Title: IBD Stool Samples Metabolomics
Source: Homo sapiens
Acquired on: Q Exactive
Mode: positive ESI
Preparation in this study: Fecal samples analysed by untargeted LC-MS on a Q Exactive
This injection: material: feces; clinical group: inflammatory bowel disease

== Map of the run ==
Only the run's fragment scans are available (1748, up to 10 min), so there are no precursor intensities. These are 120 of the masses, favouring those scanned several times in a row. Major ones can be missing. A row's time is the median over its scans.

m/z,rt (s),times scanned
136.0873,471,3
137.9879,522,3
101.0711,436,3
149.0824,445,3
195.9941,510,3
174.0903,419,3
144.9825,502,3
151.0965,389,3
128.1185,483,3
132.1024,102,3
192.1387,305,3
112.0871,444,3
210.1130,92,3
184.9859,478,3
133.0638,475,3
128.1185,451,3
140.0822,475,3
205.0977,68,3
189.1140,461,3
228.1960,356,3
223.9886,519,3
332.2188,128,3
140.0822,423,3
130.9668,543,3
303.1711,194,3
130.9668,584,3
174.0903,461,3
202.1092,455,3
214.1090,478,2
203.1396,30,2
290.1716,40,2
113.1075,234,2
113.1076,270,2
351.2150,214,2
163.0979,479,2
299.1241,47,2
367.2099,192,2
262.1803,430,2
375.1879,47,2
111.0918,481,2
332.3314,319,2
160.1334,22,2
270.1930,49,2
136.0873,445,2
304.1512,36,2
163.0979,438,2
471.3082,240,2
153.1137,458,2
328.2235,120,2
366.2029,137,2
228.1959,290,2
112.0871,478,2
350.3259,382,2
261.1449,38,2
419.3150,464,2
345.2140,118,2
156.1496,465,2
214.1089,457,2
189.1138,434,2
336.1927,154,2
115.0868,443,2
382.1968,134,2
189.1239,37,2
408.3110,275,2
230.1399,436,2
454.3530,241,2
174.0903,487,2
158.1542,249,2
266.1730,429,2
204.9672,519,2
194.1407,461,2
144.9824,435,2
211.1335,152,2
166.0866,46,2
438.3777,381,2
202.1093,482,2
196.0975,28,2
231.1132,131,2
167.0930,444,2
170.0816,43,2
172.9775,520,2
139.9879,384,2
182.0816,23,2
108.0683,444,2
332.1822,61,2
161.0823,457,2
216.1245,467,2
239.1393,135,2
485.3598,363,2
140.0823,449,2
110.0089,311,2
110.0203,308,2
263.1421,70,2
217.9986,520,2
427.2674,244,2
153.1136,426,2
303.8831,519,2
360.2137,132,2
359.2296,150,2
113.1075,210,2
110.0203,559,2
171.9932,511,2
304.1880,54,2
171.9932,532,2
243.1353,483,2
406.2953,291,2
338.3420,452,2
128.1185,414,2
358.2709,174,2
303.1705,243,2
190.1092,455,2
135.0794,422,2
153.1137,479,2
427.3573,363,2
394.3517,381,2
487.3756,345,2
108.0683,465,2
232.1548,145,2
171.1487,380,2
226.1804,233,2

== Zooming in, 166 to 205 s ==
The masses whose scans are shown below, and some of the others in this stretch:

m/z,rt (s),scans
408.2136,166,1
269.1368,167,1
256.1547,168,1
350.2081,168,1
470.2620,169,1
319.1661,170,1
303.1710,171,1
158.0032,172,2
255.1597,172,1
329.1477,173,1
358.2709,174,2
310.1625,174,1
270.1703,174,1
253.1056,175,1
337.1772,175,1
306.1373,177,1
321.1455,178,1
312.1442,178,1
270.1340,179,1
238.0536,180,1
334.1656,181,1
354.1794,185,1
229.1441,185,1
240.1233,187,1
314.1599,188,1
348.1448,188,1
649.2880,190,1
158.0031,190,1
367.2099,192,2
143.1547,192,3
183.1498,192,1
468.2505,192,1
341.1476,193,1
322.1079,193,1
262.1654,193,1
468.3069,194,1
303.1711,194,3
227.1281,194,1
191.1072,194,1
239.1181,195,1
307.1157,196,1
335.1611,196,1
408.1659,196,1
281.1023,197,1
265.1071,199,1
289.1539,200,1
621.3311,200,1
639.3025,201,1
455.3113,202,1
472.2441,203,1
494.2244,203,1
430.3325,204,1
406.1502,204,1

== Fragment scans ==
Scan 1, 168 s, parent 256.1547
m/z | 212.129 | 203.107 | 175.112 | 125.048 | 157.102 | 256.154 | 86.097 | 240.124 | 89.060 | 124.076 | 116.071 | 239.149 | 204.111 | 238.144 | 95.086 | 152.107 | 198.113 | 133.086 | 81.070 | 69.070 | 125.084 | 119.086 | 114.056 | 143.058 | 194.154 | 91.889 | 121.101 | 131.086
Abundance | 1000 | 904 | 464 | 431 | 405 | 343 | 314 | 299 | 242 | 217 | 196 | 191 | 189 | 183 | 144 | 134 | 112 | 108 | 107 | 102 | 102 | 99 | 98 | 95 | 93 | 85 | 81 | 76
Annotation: The ion is C13H22NO4+.
Peaks:
- m/z 256.154 C13H22NO4+ (precursor)
- m/z 240.124 C12H18NO4+ (loss of CH4)
- m/z 238.144 C13H20NO3+ (loss of H2O)
- m/z 212.129 C11H18NO3+ (loss of C2H4O)
- m/z 203.107 C13H15O2+ (loss of 2 H2O + NH3)
- m/z 198.113 C10H16NO3+ (loss of C3H6O)
- m/z 194.154 C12H20NO+ (loss of CH2O3)
- m/z 175.112 C12H15O+
- m/z 157.102 C12H13+
- m/z 152.107 C9H14NO+
- m/z 133.086 C6H13O3+
- m/z 131.086 C10H11+
- m/z 121.101 C9H13+
- m/z 119.086 C9H11+
- m/z 95.086 C7H11+
- m/z 89.060 C4H9O2+
- m/z 81.070 C6H9+
- m/z 69.070 C5H9+

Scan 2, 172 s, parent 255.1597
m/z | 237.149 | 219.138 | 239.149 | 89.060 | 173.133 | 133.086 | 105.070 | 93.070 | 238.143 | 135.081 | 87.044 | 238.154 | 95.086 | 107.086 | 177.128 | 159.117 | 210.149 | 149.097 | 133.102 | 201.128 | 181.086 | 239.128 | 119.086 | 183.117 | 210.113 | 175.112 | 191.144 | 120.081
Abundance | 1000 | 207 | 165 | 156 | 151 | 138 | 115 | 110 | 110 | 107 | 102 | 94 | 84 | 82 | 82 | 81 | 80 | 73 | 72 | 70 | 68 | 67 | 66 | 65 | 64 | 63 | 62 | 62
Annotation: The ion is C14H23O4+.
Peaks:
- m/z 239.128 C13H19O4+ (loss of CH4)
- m/z 237.149 C14H21O3+ (loss of H2O)
- m/z 219.138 C14H19O2+ (loss of 2 H2O)
- m/z 201.128 C14H17O+ (loss of 3 H2O)
- m/z 191.144 C13H19O+ (loss of CH2O2 + H2O)
- m/z 183.117 C14H15+
- m/z 181.086 C10H13O3+ (loss of C4H10O)
- m/z 177.128 C12H17O+ (loss of C2H6O3)
- m/z 175.112 C12H15O+
- m/z 173.133 C13H17+
- m/z 159.117 C12H15+
- m/z 149.097 C10H13O+
- m/z 135.081 C9H11O+
- m/z 133.102 C10H13+
- m/z 119.086 C9H11+
- m/z 107.086 C8H11+
- m/z 105.070 C8H9+
- m/z 95.086 C7H11+
- m/z 93.070 C7H9+
- m/z 87.044 C4H7O2+

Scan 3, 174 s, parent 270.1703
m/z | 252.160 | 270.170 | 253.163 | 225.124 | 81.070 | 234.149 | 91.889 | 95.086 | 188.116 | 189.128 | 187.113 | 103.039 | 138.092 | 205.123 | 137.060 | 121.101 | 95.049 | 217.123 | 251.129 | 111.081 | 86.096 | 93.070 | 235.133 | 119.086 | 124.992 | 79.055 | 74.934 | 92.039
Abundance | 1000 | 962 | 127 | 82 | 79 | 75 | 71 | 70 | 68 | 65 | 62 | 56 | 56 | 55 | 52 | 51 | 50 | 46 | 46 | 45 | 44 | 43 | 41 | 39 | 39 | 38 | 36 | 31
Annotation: Ion C14H24NO4+, likely [M+H]+ of C14H23NO4; structure open.
Peaks:
- m/z 270.170 C14H24NO4+ (precursor)
- m/z 252.160 C14H22NO3+ (loss of H2O)
- m/z 235.133 C14H19O3+ (loss of H2O + NH3)
- m/z 234.149 C14H20NO2+ (loss of 2 H2O)
- m/z 217.123 C14H17O2+ (loss of 2 H2O + NH3)
- m/z 205.123 C13H17O2+
- m/z 189.128 C13H17O+
- m/z 187.113 C13H15O+
- m/z 138.092 C8H12NO+
- m/z 137.060 C8H9O2+
- m/z 121.101 C9H13+
- m/z 111.081 C7H11O+
- m/z 103.039 C4H7O3+
- m/z 95.086 C7H11+
- m/z 95.049 C6H7O+
- m/z 93.070 C7H9+
- m/z 86.096 C5H12N+
- m/z 81.070 C6H9+

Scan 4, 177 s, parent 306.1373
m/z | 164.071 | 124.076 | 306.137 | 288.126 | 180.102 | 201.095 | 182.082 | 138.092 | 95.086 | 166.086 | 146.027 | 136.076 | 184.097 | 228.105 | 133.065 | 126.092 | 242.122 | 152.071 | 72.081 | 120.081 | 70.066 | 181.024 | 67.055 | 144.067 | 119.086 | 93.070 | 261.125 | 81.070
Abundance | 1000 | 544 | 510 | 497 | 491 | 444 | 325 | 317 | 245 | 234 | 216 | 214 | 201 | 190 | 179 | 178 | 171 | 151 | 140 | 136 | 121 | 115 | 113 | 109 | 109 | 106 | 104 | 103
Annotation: Ion C13H24NO5S+, likely [M+H]+ of C13H23NO5S; structure open.
Peaks:
- m/z 306.137 C13H24NO5S+ (precursor)
- m/z 288.126 C13H22NO4S+ (loss of H2O)
- m/z 242.122 C12H20NO2S+ (loss of CH2O2 + H2O)
- m/z 228.105 C11H18NO2S+ (loss of C2H6O3)
- m/z 201.095 C10H17O2S+
- m/z 184.097 C9H14NO3+
- m/z 182.082 C9H12NO3+
- m/z 180.102 C10H14NO2+
- m/z 166.086 C9H12NO2+
- m/z 164.071 C9H10NO2+
- m/z 152.071 C8H10NO2+
- m/z 146.027 C5H8NO2S+
- m/z 138.092 C8H12NO+
- m/z 136.076 C8H10NO+
- m/z 133.065 C9H9O+
- m/z 126.092 C7H12NO+
- m/z 124.076 C7H10NO+
- m/z 120.081 C8H10N+
- m/z 119.086 C9H11+
- m/z 95.086 C7H11+
- m/z 93.070 C7H9+
- m/z 81.070 C6H9+
- m/z 72.081 C4H10N+
- m/z 70.066 C4H8N+
- m/z 67.055 C5H7+

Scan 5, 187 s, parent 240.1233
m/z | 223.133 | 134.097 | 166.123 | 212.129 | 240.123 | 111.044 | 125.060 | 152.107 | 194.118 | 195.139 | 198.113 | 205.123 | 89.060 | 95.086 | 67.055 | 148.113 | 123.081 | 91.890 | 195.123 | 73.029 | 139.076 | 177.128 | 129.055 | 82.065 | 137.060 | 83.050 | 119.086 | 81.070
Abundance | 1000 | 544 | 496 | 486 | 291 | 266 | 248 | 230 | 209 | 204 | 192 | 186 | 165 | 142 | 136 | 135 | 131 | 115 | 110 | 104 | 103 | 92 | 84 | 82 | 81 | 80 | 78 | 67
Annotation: The ion is C12H18NO4+.
Peaks:
- m/z 240.123 C12H18NO4+ (precursor)
- m/z 212.129 C11H18NO3+ (loss of CO)
- m/z 198.113 C10H16NO3+ (loss of C2H2O)
- m/z 194.118 C11H16NO2+ (loss of CH2O2)
- m/z 166.123 C10H16NO+ (loss of C2H2O3)
- m/z 152.107 C9H14NO+ (loss of C3H4O3)
- m/z 148.113 C10H14N+ (loss of C2H4O4)
- m/z 139.076 C8H11O2+
- m/z 137.060 C8H9O2+
- m/z 134.097 C9H12N+
- m/z 129.055 C6H9O3+
- m/z 125.060 C7H9O2+
- m/z 123.081 C8H11O+
- m/z 119.086 C9H11+
- m/z 111.044 C6H7O2+
- m/z 95.086 C7H11+
- m/z 89.060 C4H9O2+
- m/z 83.050 C5H7O+
- m/z 82.065 C5H8N+
- m/z 81.070 C6H9+
- m/z 73.029 C3H5O2+
- m/z 67.055 C5H7+

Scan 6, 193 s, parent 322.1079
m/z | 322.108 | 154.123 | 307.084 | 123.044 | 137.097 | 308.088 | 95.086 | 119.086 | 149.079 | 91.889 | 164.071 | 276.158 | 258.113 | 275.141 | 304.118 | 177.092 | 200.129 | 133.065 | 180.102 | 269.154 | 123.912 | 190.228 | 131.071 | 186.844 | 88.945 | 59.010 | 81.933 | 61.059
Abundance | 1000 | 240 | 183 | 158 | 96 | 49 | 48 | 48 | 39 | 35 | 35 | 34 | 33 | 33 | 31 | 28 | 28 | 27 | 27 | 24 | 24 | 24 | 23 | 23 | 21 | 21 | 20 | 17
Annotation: Ion formula probably C19H16NO4+.

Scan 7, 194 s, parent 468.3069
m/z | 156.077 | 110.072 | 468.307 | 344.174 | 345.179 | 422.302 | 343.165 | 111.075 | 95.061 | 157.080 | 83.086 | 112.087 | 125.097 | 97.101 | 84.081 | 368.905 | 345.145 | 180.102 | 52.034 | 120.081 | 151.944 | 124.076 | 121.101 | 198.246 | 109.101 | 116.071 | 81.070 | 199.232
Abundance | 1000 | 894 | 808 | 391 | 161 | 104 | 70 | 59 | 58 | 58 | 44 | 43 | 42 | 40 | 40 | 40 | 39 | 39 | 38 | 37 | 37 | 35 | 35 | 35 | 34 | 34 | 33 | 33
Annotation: The ion is C24H42N3O6+. This scan alone may not settle the call.
Peaks:
- m/z 468.307 C24H42N3O6+ (precursor)
- m/z 422.302 C23H40N3O4+ (loss of CH2O2)
- m/z 156.077 C6H10N3O2+
- m/z 125.097 C8H13O+
- m/z 112.087 C5H10N3+
- m/z 110.072 C5H8N3+
- m/z 97.101 C7H13+
- m/z 95.061 C5H7N2+
- m/z 84.081 C5H10N+
- m/z 83.086 C6H11+
Chance of each structure for C24H41N3O6 [M+H]+:
- O=C(O)CCCCCCCCCCCCCCCC(O)C(=O)NC(Cc1cnc[nH]1)C(=O)O (in silico) 0.09
- CCCCCCCCC1OOC(CCCCCCCC(=O)NC(Cc2cnc[nH]2)C(=O)O)O1 (in silico) 0.04
- something else 0.87

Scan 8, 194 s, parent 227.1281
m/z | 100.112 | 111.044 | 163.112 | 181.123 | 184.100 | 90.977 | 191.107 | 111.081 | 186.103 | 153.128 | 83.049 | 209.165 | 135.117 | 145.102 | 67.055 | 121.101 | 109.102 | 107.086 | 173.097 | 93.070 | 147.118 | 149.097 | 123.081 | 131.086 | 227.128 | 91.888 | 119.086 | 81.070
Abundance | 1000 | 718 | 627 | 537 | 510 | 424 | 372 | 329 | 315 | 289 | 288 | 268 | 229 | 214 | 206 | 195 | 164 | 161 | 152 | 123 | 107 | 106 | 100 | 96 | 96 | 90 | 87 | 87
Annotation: The ion is C12H19O4+. Possibly formed in the source.
Peaks:
- m/z 227.128 C12H19O4+ (precursor)
- m/z 191.107 C12H15O2+ (loss of 2 H2O)
- m/z 181.123 C11H17O2+ (loss of CH2O2)
- m/z 173.097 C12H13O+ (loss of 3 H2O)
- m/z 163.112 C11H15O+ (loss of CH2O2 + H2O)
- m/z 153.128 C10H17O+ (loss of C2H2O3)
- m/z 149.097 C10H13O+ (loss of C2H6O3)
- m/z 147.118 C11H15+ (loss of CH4O4)
- m/z 145.102 C11H13+
- m/z 135.117 C10H15+ (loss of C2H4O4)
- m/z 131.086 C10H11+
- m/z 123.081 C8H11O+
- m/z 121.101 C9H13+
- m/z 119.086 C9H11+
- m/z 111.081 C7H11O+
- m/z 111.044 C6H7O2+
- m/z 109.102 C8H13+
- m/z 107.086 C8H11+
- m/z 93.070 C7H9+
- m/z 83.049 C5H7O+
- m/z 81.070 C6H9+
- m/z 67.055 C5H7+

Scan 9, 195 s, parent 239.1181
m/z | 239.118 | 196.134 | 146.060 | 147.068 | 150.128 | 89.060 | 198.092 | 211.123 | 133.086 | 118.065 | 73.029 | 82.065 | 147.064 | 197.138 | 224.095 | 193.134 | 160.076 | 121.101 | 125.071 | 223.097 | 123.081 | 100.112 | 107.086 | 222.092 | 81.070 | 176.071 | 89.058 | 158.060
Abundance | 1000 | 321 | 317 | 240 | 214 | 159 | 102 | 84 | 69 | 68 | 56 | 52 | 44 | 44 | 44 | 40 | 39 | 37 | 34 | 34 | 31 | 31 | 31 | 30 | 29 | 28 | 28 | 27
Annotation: Ion formula probably C15H15N2O+.

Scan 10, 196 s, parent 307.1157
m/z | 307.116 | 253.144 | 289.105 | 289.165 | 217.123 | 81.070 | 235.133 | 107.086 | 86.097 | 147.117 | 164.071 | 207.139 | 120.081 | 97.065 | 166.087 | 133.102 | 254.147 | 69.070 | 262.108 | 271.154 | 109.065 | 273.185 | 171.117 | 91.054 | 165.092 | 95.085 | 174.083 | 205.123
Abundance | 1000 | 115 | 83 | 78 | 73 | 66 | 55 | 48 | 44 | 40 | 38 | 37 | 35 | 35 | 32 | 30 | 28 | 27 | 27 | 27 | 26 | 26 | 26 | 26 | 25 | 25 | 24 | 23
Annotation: Precursor loses H2O to 289.105. By mass alone: 165.092 C10H13O2+, 147.117 C11H15+, 133.102 C10H13+, 120.081 C8H10N+, 109.065 C7H9O+, 107.086 C8H11+, 97.065 C6H9O+, 95.085 C7H11+, 91.054 C7H7+, 86.097 C5H12N+, 81.070 C6H9+, 69.070 C5H9+.

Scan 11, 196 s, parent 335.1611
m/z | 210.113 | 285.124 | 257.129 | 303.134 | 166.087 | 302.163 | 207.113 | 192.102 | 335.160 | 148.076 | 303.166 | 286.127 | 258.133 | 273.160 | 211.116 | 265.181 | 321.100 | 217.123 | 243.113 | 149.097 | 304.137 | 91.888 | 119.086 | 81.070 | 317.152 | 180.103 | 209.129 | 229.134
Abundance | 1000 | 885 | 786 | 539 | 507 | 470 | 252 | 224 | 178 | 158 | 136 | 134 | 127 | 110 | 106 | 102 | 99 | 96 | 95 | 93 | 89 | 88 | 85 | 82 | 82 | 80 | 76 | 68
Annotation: Ion formula probably C17H23N2O5+.
Peaks:
- m/z 335.160 C17H23N2O5+ (precursor)
- m/z 303.134 C16H19N2O4+ (loss of CH4O)
- m/z 285.124 C16H17N2O3+
- m/z 273.160 C16H21N2O2+ (loss of CH2O3)
- m/z 257.129 C15H17N2O2+ (loss of C2H6O3)
- m/z 243.113 C14H15N2O2+ (loss of C3H8O3)
- m/z 229.134 C14H17N2O+
- m/z 217.123 C14H17O2+
- m/z 210.113 C11H16NO3+
- m/z 209.129 C11H17N2O2+
- m/z 207.113 C11H15N2O2+
- m/z 192.102 C11H14NO2+
- m/z 180.103 C10H14NO2+
- m/z 166.087 C9H12NO2+
- m/z 149.097 C10H13O+
- m/z 148.076 C9H10NO+
- m/z 119.086 C9H11+
- m/z 81.070 C6H9+

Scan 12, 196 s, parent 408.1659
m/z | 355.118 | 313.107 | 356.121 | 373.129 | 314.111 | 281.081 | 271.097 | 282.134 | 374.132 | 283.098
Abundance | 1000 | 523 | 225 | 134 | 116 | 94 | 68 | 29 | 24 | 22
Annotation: Tentatively COc1cc(CCC(=O)O)cc(-c2cc(CCC(=O)O)cc(OC)c2O)c1O (C20H22O8, [M+NH4]+). Likely class: Phenylpropanoic acids.
Peaks:
- m/z 373.129 C20H21O7+ (loss of H2O + NH3)
- m/z 355.118 C20H19O6+ (loss of 2 H2O + NH3)
- m/z 313.107 C18H17O5+
- m/z 281.081 C17H13O4+
- m/z 271.097 C16H15O4+
Chance of each structure for C20H22O8 [M+NH4]+:
- COc1cc(CCC(=O)O)cc(-c2cc(CCC(=O)O)cc(OC)c2O)c1O 0.64
- something else 0.36

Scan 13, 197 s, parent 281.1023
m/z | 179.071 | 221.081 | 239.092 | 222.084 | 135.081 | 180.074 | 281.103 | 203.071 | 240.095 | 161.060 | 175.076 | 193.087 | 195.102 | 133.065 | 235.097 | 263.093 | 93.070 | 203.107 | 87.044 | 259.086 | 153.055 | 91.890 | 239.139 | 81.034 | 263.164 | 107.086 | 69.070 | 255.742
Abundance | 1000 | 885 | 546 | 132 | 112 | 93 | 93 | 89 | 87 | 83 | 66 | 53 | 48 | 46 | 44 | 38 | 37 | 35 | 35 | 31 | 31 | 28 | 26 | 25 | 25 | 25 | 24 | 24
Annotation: Ion C14H17O6+, likely [M+H]+ of C14H16O6; structure open.
Peaks:
- m/z 281.103 C14H17O6+ (precursor)
- m/z 239.092 C12H15O5+ (loss of C2H2O)
- m/z 235.097 C13H15O4+ (loss of CH2O2)
- m/z 221.081 C12H13O4+ (loss of C2H4O2)
- m/z 203.071 C12H11O3+ (loss of C2H6O3)
- m/z 195.102 C11H15O3+ (loss of C3H2O3)
- m/z 193.087 C11H13O3+ (loss of C3H4O3)
- m/z 179.071 C10H11O3+
- m/z 175.076 C11H11O2+
- m/z 161.060 C10H9O2+
- m/z 135.081 C9H11O+
- m/z 133.065 C9H9O+

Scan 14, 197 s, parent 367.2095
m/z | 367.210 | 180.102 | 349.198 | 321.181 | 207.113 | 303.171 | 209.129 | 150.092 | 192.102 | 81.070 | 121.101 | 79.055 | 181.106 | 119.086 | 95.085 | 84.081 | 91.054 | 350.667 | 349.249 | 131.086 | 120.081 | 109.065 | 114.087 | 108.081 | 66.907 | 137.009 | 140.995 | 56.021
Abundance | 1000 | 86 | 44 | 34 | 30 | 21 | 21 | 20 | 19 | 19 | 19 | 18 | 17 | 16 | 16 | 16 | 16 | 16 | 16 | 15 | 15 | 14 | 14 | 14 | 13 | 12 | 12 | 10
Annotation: Precursor loses H2O to 349.198. By mass alone: 150.092 C9H12NO+, 131.086 C10H11+, 121.101 C9H13+, 120.081 C8H10N+, 119.086 C9H11+, 109.065 C7H9O+, 108.081 C7H10N+, 95.085 C7H11+, 91.054 C7H7+, 84.081 C5H10N+, 81.070 C6H9+, 79.055 C6H7+.

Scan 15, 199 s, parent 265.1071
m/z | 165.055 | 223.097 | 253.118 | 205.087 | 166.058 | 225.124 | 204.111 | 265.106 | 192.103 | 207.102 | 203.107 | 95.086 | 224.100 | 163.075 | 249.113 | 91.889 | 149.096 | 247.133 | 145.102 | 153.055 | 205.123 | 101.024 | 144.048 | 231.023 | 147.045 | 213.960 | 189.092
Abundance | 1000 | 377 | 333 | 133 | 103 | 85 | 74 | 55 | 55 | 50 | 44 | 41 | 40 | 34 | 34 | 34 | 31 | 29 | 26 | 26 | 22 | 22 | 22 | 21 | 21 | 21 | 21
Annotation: Ion C14H17O5+, likely [M+H]+ of C14H16O5; structure open.
Peaks:
- m/z 265.106 C14H17O5+ (precursor)
- m/z 223.097 C12H15O4+ (loss of C2H2O)
- m/z 207.102 C12H15O3+ (loss of C2H2O2)
- m/z 205.087 C12H13O3+ (loss of C2H4O2)
- m/z 203.107 C13H15O2+ (loss of CH2O3)
- m/z 165.055 C9H9O3+
- m/z 95.086 C7H11+

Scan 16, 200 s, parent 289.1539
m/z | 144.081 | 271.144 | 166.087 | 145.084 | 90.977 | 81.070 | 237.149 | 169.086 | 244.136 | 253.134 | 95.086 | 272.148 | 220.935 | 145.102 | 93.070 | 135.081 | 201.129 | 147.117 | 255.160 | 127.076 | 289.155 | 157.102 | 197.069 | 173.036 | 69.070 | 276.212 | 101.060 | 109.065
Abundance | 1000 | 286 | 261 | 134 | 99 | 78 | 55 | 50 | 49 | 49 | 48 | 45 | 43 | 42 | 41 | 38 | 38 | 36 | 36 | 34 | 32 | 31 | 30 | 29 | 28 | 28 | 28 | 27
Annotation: Ion C16H21N2O3+, likely [M+H]+ of C16H20N2O3; structure open.
Peaks:
- m/z 289.155 C16H21N2O3+ (precursor)
- m/z 271.144 C16H19N2O2+ (loss of H2O)
- m/z 253.134 C16H17N2O+ (loss of 2 H2O)
- m/z 169.086 C9H13O3+
- m/z 166.087 C9H12NO2+
- m/z 145.102 C11H13+
- m/z 144.081 C10H10N+
- m/z 95.086 C7H11+
- m/z 93.070 C7H9+
- m/z 81.070 C6H9+
Chance of each structure for C16H20N2O3 [M+H]+:
- 6-[2-(1H-indol-3-yl)ethylamino]-6-oxohexanoic acid, O=C(O)CCCCC(=O)NCCc1c[nH]c2ccccc12 (in silico) 0.14
- CC(CC(=O)O)CC(=O)NCCc1c[nH]c2ccccc12 0.03
- something else 0.83

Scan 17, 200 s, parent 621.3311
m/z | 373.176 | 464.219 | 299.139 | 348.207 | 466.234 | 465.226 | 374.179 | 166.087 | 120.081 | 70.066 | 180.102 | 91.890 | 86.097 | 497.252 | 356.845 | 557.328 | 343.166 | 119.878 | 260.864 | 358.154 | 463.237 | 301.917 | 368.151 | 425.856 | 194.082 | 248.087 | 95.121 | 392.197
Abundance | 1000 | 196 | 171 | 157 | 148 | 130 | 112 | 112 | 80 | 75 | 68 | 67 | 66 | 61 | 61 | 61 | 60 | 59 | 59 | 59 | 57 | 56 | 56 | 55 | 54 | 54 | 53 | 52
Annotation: Ion formula probably C34H45N4O7+. This scan alone may not settle the call.
Peaks:
- m/z 466.234 C26H32N3O5+
- m/z 465.226 C26H31N3O5+•
- m/z 464.219 C26H30N3O5+
- m/z 463.237 C31H31N2O2+
- m/z 392.197 C23H26N3O3+
- m/z 373.176 C20H25N2O5+
- m/z 368.151 C21H22NO5+
- m/z 348.207 C22H26N3O+
- m/z 343.166 C19H23N2O4+
- m/z 299.139 C17H19N2O3+
- m/z 194.082 C10H12NO3+
- m/z 180.102 C10H14NO2+
- m/z 166.087 C9H12NO2+
- m/z 120.081 C8H10N+
- m/z 86.097 C5H12N+
- m/z 70.066 C4H8N+

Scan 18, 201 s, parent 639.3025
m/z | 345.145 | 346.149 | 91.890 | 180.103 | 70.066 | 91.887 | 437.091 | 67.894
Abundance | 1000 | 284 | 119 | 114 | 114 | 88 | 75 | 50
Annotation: By mass alone: 70.066 C4H8N+.

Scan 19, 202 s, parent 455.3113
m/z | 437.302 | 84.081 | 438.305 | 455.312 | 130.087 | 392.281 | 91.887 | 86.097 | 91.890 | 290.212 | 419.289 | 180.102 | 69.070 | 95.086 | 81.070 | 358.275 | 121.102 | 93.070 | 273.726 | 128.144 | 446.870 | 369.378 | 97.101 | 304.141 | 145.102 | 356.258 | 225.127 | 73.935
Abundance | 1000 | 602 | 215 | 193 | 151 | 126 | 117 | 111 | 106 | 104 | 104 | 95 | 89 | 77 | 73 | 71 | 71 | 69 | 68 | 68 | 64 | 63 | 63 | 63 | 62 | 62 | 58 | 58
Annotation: The ion is C24H43N2O6+.
Peaks:
- m/z 455.312 C24H43N2O6+ (precursor)
- m/z 437.302 C24H41N2O5+ (loss of H2O)
- m/z 392.281 C23H38NO4+ (loss of CH5NO2)
- m/z 358.275 C23H36NO2+
- m/z 290.212 C18H28NO2+
- m/z 225.127 C16H17O+
- m/z 180.102 C10H14NO2+
- m/z 145.102 C11H13+
- m/z 130.087 C6H12NO2+
- m/z 128.144 C8H18N+
- m/z 121.102 C9H13+
- m/z 97.101 C7H13+
- m/z 95.086 C7H11+
- m/z 93.070 C7H9+
- m/z 86.097 C5H12N+
- m/z 84.081 C5H10N+
- m/z 81.070 C6H9+
- m/z 69.070 C5H9+

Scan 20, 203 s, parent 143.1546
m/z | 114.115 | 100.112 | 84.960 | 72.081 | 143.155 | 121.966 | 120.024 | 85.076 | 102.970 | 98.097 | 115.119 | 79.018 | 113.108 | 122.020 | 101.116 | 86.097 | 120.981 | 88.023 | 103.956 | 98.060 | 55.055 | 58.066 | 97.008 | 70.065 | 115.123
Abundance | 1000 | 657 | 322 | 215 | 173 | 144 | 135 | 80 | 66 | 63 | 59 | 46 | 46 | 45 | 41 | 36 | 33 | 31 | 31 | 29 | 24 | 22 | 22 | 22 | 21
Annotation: Ion C8H19N2+, likely [M+H]+ of C8H18N2; structure open.
Peaks:
- m/z 143.155 C8H19N2+ (precursor)
- m/z 113.108 C6H13N2+ (loss of C2H6)
- m/z 100.112 C6H14N+ (loss of C2H5N)
- m/z 98.097 C6H12N+ (loss of C2H7N)
- m/z 85.076 C4H9N2+ (loss of C4H10)
- m/z 72.081 C4H10N+ (loss of C4H9N)

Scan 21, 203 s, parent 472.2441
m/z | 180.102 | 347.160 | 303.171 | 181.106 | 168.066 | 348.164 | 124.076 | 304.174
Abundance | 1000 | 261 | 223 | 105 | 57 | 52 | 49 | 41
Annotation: Formula candidates: C25H34N3O6+, score 0.28. By mass alone: 168.066 C8H10NO3+.

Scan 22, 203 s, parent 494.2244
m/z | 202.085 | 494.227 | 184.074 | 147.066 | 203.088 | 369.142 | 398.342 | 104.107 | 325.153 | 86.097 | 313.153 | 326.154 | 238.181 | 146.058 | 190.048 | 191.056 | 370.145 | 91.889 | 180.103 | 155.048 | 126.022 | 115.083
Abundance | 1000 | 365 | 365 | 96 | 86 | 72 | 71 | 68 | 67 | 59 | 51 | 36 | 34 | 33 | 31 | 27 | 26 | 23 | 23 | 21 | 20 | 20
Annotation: By mass alone: 147.066 C6H11O4+, 104.107 C5H14NO+, 86.097 C5H12N+.

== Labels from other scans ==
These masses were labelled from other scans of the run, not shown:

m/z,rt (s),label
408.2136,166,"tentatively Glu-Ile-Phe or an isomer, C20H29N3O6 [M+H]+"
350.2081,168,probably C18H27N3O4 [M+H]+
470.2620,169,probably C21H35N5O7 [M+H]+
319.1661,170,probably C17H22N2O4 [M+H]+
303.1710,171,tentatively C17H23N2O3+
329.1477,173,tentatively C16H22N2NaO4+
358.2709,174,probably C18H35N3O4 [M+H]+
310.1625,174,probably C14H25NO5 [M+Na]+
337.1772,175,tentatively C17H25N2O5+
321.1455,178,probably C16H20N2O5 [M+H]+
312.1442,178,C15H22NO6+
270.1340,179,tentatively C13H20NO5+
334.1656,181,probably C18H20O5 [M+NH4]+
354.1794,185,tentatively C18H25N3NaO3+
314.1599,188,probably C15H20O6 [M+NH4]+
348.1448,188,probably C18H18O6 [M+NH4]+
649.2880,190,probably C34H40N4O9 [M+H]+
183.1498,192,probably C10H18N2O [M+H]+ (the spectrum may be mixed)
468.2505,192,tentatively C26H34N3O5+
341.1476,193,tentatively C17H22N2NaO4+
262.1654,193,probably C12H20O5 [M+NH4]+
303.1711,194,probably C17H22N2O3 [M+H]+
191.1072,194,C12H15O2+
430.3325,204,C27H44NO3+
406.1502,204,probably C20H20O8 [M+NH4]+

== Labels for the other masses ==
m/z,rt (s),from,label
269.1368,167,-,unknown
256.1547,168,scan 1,C13H22NO4+
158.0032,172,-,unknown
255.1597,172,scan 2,C14H23O4+
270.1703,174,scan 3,probably C14H23NO4 [M+H]+
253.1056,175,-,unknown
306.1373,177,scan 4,probably C13H23NO5S [M+H]+
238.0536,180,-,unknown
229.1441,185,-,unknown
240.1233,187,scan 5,C12H18NO4+
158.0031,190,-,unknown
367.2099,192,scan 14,unknown
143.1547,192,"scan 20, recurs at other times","probably C8H18N2 [M+H]+ (perhaps background, or a peak's tail)"
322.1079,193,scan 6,tentatively C19H16NO4+
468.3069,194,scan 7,probably C24H42N3O6+
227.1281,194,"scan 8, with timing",probably [M+H-H2O]+ of the molecule that gives 262.1654 (C12H20O5)
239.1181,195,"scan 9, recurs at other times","tentatively C15H15N2O+ (perhaps background, or a peak's tail)"
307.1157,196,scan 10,unknown
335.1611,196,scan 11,tentatively C17H23N2O5+
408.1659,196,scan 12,"tentatively COc1cc(CCC(=O)O)cc(-c2cc(CCC(=O)O)cc(OC)c2O)c1O, C20H22O8 [M+NH4]+"
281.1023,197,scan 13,probably C14H16O6 [M+H]+
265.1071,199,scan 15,probably C14H16O5 [M+H]+
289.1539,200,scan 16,probably C16H20N2O3 [M+H]+
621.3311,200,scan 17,tentatively C34H45N4O7+
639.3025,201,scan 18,unknown
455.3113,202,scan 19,C24H43N2O6+
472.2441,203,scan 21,unknown
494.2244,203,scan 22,unknown

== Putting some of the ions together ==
- At 193 s, 2 masses probably come from one molecule, C12H20O5: 262.1654 [M+NH4]+ and 227.1281 [M+H-H2O]+.